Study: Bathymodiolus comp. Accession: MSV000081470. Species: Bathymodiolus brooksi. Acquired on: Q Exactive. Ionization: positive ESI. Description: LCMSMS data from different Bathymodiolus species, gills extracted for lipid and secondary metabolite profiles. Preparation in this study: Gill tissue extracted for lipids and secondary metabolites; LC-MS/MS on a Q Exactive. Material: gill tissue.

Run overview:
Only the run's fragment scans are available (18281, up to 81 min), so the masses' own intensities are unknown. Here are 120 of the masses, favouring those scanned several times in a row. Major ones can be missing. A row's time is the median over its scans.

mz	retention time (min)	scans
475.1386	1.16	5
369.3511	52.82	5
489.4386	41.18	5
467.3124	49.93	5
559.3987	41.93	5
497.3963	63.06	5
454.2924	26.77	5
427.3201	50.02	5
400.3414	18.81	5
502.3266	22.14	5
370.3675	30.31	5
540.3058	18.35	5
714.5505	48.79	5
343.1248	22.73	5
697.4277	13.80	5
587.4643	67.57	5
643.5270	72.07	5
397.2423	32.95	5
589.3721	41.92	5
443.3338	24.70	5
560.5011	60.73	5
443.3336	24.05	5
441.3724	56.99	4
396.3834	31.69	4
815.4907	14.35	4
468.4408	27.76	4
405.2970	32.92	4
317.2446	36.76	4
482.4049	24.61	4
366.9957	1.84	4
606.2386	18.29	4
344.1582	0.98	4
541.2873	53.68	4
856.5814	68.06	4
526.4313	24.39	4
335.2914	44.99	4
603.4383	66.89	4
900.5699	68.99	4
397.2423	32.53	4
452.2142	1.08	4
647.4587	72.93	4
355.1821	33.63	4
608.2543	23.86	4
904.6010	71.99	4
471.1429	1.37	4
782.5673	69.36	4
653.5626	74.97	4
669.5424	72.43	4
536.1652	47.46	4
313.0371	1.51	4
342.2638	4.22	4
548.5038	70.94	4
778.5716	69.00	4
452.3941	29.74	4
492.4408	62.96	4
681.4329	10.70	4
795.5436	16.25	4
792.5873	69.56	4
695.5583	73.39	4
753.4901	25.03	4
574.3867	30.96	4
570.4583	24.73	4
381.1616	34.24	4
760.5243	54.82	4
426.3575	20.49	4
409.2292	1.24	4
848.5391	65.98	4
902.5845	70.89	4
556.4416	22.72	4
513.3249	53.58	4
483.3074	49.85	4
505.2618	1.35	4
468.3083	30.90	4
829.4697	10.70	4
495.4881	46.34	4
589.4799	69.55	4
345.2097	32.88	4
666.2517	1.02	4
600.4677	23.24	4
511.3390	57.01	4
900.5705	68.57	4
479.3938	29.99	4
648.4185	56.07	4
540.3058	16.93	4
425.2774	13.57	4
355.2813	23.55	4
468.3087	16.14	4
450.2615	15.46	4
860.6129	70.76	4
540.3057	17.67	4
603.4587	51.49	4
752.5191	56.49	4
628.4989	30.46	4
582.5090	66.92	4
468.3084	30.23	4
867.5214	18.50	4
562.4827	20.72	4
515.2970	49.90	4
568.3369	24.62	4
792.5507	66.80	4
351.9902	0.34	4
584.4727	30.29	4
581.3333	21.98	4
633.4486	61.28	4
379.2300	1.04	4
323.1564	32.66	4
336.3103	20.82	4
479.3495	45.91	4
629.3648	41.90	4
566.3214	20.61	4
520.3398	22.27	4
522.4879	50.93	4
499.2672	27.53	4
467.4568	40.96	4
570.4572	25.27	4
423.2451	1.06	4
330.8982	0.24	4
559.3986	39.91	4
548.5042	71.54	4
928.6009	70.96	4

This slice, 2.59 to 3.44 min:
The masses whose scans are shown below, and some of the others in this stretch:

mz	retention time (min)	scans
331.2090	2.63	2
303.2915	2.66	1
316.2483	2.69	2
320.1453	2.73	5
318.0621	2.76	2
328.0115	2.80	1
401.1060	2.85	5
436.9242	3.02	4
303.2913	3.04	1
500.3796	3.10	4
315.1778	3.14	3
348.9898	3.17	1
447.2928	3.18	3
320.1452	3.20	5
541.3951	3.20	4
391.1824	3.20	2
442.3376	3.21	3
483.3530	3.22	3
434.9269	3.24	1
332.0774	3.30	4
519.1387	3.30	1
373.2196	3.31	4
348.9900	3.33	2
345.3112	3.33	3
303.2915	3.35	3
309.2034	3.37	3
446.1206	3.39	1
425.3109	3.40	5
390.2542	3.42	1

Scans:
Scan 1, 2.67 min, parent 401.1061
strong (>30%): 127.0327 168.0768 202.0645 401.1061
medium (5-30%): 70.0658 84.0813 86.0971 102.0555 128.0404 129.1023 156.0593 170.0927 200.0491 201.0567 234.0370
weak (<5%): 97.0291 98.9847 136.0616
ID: Likely formula C14H20N6O4S2 ([M+H]+, ion C14H21N6O4S2+). Confidence 0.94. Class: Carboxylic acids and derivatives.
Fragment ions:
  70.0658 C4H8N+
  84.0813 C5H10N+
  86.0971 C5H12N+
  102.0555 C4H8NO2+
  127.0327 C5H7N2S+
  129.1023 C6H13N2O+
  156.0593 C6H10N3S+
  168.0768 C7H10N3O2+
  170.0927 C7H12N3O2+
  200.0491 C7H10N3O2S+
  202.0645 C7H12N3O2S+ (loss of C7H9N3O2S)
  234.0370 C7H12N3O2S2+ (loss of C7H9N3O2)
  401.1061 precursor
Candidates for C14H20N6O4S2 [M+H]+, with the chance of each:
  ovothiol A disulfide, Cn1cnc(SSc2ncn(C)c2CC(N)C(=O)O)c1CC(N)C(=O)O, p=0.44
  Cn1cnc(CC(N)C(=O)O)c1SSc1c(CC(N)C(=O)O)ncn1C, p=0.14
  not listed, p=0.42

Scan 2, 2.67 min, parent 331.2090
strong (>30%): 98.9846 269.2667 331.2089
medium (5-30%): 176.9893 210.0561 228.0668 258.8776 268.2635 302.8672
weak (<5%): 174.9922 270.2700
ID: Likely formula C15H32O6 ([M+Na]+, ion C15H32NaO6+). This ion alone may not settle the call. Confidence 0.92.

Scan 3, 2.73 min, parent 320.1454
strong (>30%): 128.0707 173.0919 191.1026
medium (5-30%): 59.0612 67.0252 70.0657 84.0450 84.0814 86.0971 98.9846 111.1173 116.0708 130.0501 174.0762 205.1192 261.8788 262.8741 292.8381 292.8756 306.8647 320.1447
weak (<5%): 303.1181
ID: Likely formula C12H21N3O7 ([M+H]+, ion C12H22N3O7+). Confidence 0.96.
Fragment ions:
  59.0612 C2H7N2+
  70.0657 C4H8N+
  84.0450 C4H6NO+
  84.0814 C5H10N+
  86.0971 C5H12N+
  111.1173 C8H15+
  116.0708 C5H10NO2+
  128.0707 C6H10NO2+ (loss of C6H12N2O5)
  130.0501 C5H8NO3+ (loss of C7H14N2O4)
  173.0919 C7H13N2O3+ (loss of C5H9NO4)
  174.0762 C7H12NO4+ (loss of C5H10N2O3)
  191.1026 C7H15N2O4+ (loss of C5H7NO3)
  205.1192 C8H17N2O4+ (loss of C4H5NO3)
  320.1447 precursor
Candidates for C12H21N3O7 [M+H]+, with the chance of each:
  gamma-glutamyl-meso-diaminopimelic acid, NC(CCCC(NC(=O)CCC(N)C(=O)O)C(=O)O)C(=O)O, p=0.33
  not listed, p=0.67

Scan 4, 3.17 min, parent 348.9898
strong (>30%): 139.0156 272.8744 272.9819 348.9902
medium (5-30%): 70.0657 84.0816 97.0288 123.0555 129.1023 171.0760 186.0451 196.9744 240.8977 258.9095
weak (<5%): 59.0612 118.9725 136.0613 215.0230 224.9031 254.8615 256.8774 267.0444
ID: By mass alone: 129.1023 C6H13N2O+, 123.0555 C6H7N2O+, 97.0288 C5H5O2+, 70.0657 C4H8N+.

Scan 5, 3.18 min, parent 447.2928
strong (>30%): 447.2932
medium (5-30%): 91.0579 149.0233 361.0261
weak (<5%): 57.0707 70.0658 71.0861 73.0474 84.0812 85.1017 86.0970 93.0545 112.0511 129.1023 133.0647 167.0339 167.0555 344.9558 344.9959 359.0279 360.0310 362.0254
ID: By mass alone: 149.0233 C8H5O3+, 112.0511 C4H6N3O+, 85.1017 C6H13+, 71.0861 C5H11+, 70.0658 C4H8N+.

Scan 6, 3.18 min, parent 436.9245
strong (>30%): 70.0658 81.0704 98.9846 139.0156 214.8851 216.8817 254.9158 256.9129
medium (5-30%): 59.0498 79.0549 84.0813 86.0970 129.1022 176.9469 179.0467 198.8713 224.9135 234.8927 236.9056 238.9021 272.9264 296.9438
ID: Likely inorganic or metal-containing ion. Confidence 0.80.

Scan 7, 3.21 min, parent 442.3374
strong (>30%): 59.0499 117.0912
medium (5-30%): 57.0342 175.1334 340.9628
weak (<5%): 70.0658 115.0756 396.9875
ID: Likely PPG (7), CC(O)COC(C)COC(C)COC(C)COC(C)COC(C)COC(C)CO (C21H44O8, [M+NH4]+). Confidence 0.83.
Fragment ions:
  57.0342 C3H5O+
  59.0499 C3H7O+
  117.0912 C6H13O2+
  175.1334 C9H19O3+
Candidates for C21H44O8 [M+NH4]+, with the chance of each:
  PPG (7), CC(O)COC(C)COC(C)COC(C)COC(C)COC(C)COC(C)CO, p=0.83
  CC(O)COCC(C)OCC(C)OCC(C)OCC(C)OCC(C)OCC(C)O, p=0.03
  not listed, p=0.14

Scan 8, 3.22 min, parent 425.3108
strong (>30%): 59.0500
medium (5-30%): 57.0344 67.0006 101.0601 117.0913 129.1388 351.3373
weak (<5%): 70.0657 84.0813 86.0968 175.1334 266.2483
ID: Likely PPG (7), CC(O)COC(C)COC(C)COC(C)COC(C)COC(C)COC(C)CO (C21H44O8, [M+H]+). Confidence 0.71.
Fragment ions:
  57.0344 C3H5O+
  59.0500 C3H7O+
  101.0601 C5H9O2+
  117.0913 C6H13O2+
Candidates for C21H44O8 [M+H]+, with the chance of each:
  PPG (7), CC(O)COC(C)COC(C)COC(C)COC(C)COC(C)COC(C)CO, p=0.71
  not listed, p=0.29

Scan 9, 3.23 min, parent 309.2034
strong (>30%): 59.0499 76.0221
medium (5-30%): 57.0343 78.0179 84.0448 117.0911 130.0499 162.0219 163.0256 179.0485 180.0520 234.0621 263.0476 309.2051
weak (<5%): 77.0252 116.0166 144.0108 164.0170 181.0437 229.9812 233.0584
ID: Ion formula probably C16H30NaO4+. This spectrum alone may not be enough to confirm it. Confidence 0.73.
Fragment ions:
  57.0343 C3H5O+
  59.0499 C3H7O+
  117.0911 C6H13O2+ (loss of C10H17NaO2)
  309.2051 precursor
Candidates for C16H30O4 [M+Na]+, with the chance of each:
  2,2,4-Trimethyl-1,3-pentadienol diisobutyrate, CC(C)C(=O)OCC(C)(C)C(OC(=O)C(C)C)C(C)C, p=0.43
  (3-butanoyloxy-2,2,4-trimethylpentyl) butanoate, CCCC(=O)OCC(C)(C)C(OC(=O)CCC)C(C)C, p=0.04
  2,4,4-trimethylpentane-1,3-diyl bis(2-methylpropanoate), CC(C)C(=O)OCC(C)C(OC(=O)C(C)C)C(C)(C)C, p=0.04
  not listed, p=0.49

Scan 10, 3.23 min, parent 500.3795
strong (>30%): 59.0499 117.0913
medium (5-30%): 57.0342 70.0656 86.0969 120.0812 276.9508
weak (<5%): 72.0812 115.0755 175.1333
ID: Tentatively PPG (8), CC(O)COC(C)COC(C)COC(C)COC(C)COC(C)COC(C)COC(C)CO (C24H50O9, [M+NH4]+). Confidence 0.70.
Fragment ions:
  57.0342 C3H5O+
  59.0499 C3H7O+
  117.0913 C6H13O2+
Candidates for C24H50O9 [M+NH4]+, with the chance of each:
  PPG (8), CC(O)COC(C)COC(C)COC(C)COC(C)COC(C)COC(C)COC(C)CO, p=0.70
  CC(O)COC(C)COC(C)COC(C)COCC(C)OCC(C)OCC(C)OCC(C)O, p=0.06
  not listed, p=0.24

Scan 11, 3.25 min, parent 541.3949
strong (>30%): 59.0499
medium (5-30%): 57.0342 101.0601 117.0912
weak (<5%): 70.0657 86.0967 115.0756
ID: Likely PPG (9), CC(O)COC(C)COC(C)COC(C)COC(C)COC(C)COC(C)COC(C)COC(C)CO (C27H56O10, [M+H]+). Confidence 0.71.
Fragment ions:
  57.0342 C3H5O+
  59.0499 C3H7O+
  101.0601 C5H9O2+
  117.0912 C6H13O2+
Candidates for C27H56O10 [M+H]+, with the chance of each:
  PPG (9), CC(O)COC(C)COC(C)COC(C)COC(C)COC(C)COC(C)COC(C)COC(C)CO, p=0.71
  not listed, p=0.29

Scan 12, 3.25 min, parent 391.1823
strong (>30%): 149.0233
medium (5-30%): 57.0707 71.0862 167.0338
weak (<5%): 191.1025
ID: By mass alone: 149.0233 C8H5O3+, 71.0862 C5H11+.

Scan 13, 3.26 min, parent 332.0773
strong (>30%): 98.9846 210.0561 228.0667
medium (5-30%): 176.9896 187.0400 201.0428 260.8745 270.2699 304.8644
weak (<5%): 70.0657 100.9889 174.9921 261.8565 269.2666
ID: Ranked ion formulas (unconfirmed): C11H19NNaO7S+, score 0.37.

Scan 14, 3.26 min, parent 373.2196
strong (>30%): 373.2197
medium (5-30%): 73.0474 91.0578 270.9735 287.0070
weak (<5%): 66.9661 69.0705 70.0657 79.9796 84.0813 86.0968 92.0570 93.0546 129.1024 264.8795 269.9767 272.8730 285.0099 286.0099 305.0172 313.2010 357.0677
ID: By mass alone: 129.1024 C6H13N2O+, 93.0546 C3H9O3+, 86.0968 C5H12N+, 84.0813 C5H10N+, 70.0657 C4H8N+.

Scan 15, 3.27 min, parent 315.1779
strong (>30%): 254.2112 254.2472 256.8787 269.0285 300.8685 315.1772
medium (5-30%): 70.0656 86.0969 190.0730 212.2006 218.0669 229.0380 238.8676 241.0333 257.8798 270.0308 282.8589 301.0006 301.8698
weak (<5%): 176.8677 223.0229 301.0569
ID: By mass alone: 86.0969 C5H12N+, 70.0656 C4H8N+.

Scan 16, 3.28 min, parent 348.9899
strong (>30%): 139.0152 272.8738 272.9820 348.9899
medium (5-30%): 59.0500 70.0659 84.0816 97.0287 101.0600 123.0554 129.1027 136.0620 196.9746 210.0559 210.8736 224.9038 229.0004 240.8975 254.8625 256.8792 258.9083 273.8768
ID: [M+Na]+ of C9H18Cl3O4P; a weak lead is Tris(1-chloro-2-propyl)phosphate, CC(CCl)OP(=O)(OC(C)CCl)OC(C)CCl or something close to it.

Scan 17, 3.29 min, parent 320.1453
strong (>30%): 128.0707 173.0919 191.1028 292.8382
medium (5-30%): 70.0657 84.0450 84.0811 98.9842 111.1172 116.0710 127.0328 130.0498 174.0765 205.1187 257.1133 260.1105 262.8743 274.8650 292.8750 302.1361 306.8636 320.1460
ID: [M+H]+ of C12H21N3O7; a weak lead is gamma-glutamyl-meso-diaminopimelic acid, NC(CCCC(NC(=O)CCC(N)C(=O)O)C(=O)O)C(=O)O or something close to it. Confidence 0.50.
Fragment ions:
  70.0657 C4H8N+
  84.0450 C4H6NO+
  84.0811 C5H10N+
  111.1172 C8H15+
  116.0710 C5H10NO2+
  128.0707 C6H10NO2+ (loss of C6H12N2O5)
  130.0498 C5H8NO3+ (loss of C7H14N2O4)
  173.0919 C7H13N2O3+ (loss of C5H9NO4)
  174.0765 C7H12NO4+ (loss of C5H10N2O3)
  191.1028 C7H15N2O4+ (loss of C5H7NO3)
  205.1187 C8H17N2O4+ (loss of C4H5NO3)
  257.1133 C11H17N2O5+ (loss of CH5NO2)
  302.1361 C12H20N3O6+ (loss of H2O)
  320.1460 precursor
Candidates for C12H21N3O7 [M+H]+, with the chance of each:
  gamma-glutamyl-meso-diaminopimelic acid, NC(CCCC(NC(=O)CCC(N)C(=O)O)C(=O)O)C(=O)O, p=0.33
  not listed, p=0.67

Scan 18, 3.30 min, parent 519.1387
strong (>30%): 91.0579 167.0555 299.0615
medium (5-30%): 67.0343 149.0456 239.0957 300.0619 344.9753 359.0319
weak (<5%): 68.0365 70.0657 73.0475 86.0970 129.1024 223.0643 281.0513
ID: Likely siloxane background ion. Confidence 0.95.

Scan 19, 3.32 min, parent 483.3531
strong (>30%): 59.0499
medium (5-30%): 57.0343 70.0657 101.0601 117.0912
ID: Tentatively PPG (8), CC(O)COC(C)COC(C)COC(C)COC(C)COC(C)COC(C)COC(C)CO (C24H50O9, [M+H]+). Confidence 0.58.
Fragment ions:
  57.0343 C3H5O+
  59.0499 C3H7O+
  101.0601 C5H9O2+
  117.0912 C6H13O2+
Candidates for C24H50O9 [M+H]+, with the chance of each:
  PPG (8), CC(O)COC(C)COC(C)COC(C)COC(C)COC(C)COC(C)COC(C)CO, p=0.58
  not listed, p=0.42

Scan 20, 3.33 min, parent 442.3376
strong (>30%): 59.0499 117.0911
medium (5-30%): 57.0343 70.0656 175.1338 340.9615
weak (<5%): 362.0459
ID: Likely PPG (7), CC(O)COC(C)COC(C)COC(C)COC(C)COC(C)COC(C)CO (C21H44O8, [M+NH4]+). Confidence 0.75.
Fragment ions:
  57.0343 C3H5O+
  59.0499 C3H7O+
  117.0911 C6H13O2+
  175.1338 C9H19O3+
Candidates for C21H44O8 [M+NH4]+, with the chance of each:
  PPG (7), CC(O)COC(C)COC(C)COC(C)COC(C)COC(C)COC(C)CO, p=0.75
  not listed, p=0.25

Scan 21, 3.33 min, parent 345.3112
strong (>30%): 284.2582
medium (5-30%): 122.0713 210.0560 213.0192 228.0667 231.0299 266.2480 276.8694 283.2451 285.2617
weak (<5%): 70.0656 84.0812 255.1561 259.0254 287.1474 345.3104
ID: Ion formula probably C19H41N2O3+. This scan alone may not settle the call. Confidence 0.76.
Fragment ions:
  266.2480 C17H32NO+
  284.2582 C17H34NO2+ (loss of C2H7NO)
  345.3104 precursor

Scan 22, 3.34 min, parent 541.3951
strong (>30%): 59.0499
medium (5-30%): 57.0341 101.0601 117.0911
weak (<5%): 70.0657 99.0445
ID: Likely PPG (9), CC(O)COC(C)COC(C)COC(C)COC(C)COC(C)COC(C)COC(C)COC(C)CO (C27H56O10, [M+H]+). Confidence 0.71.
Fragment ions:
  57.0341 C3H5O+
  59.0499 C3H7O+
  99.0445 C5H7O2+
  101.0601 C5H9O2+
  117.0911 C6H13O2+
Candidates for C27H56O10 [M+H]+, with the chance of each:
  PPG (9), CC(O)COC(C)COC(C)COC(C)COC(C)COC(C)COC(C)COC(C)COC(C)CO, p=0.71
  not listed, p=0.29

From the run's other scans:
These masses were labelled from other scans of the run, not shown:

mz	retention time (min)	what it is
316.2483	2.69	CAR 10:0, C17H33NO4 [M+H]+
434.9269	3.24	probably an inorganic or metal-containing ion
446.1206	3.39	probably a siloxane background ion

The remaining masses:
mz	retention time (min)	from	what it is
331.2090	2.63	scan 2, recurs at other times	probably C15H32O6 [M+Na]+ (perhaps background, or a peak's tail)
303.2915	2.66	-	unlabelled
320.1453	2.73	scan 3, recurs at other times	probably C12H21N3O7 [M+H]+ (perhaps background, or a peak's tail)
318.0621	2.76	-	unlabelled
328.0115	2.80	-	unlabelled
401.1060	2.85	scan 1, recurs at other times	probably C14H20N6O4S2 [M+H]+ (perhaps background, or a peak's tail)
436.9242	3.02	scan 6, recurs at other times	probably an inorganic or metal-containing ion (perhaps background, or a peak's tail)
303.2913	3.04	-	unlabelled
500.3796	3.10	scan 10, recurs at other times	tentatively PPG (8), C24H50O9 [M+NH4]+, usually a lab contaminant (perhaps background, or a peak's tail)
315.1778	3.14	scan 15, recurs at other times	unlabelled (perhaps background, or a peak's tail)
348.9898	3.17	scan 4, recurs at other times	unlabelled (perhaps background, or a peak's tail)
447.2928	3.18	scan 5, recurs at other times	unlabelled (perhaps background, or a peak's tail)
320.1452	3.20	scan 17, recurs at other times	tentatively gamma-glutamyl-meso-diaminopimelic acid or an isomer, C12H21N3O7 [M+H]+ (perhaps background, or a peak's tail)
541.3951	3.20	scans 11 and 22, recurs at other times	likely PPG (9), C27H56O10 [M+H]+, usually a lab contaminant (perhaps background, or a peak's tail)
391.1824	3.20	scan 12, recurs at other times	unlabelled (perhaps background, or a peak's tail)
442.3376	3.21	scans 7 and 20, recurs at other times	likely PPG (7), C21H44O8 [M+NH4]+, usually a lab contaminant (perhaps background, or a peak's tail)
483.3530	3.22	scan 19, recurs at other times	tentatively PPG (8), C24H50O9 [M+H]+, usually a lab contaminant (perhaps background, or a peak's tail)
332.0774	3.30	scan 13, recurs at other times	unlabelled (perhaps background, or a peak's tail)
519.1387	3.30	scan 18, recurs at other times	probably a siloxane background ion (perhaps background, or a peak's tail)
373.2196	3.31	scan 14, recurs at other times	unlabelled (perhaps background, or a peak's tail)
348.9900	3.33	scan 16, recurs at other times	tentatively Tris(1-chloro-2-propyl)phosphate or an isomer, C9H18Cl3O4P [M+Na]+, usually a lab contaminant (perhaps background, or a peak's tail)
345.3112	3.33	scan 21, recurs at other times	tentatively C19H41N2O3+ (perhaps background, or a peak's tail)
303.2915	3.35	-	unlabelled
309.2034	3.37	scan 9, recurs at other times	tentatively C16H30NaO4+ (perhaps background, or a peak's tail)
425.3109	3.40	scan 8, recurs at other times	likely PPG (7), C21H44O8 [M+H]+, usually a lab contaminant (perhaps background, or a peak's tail)
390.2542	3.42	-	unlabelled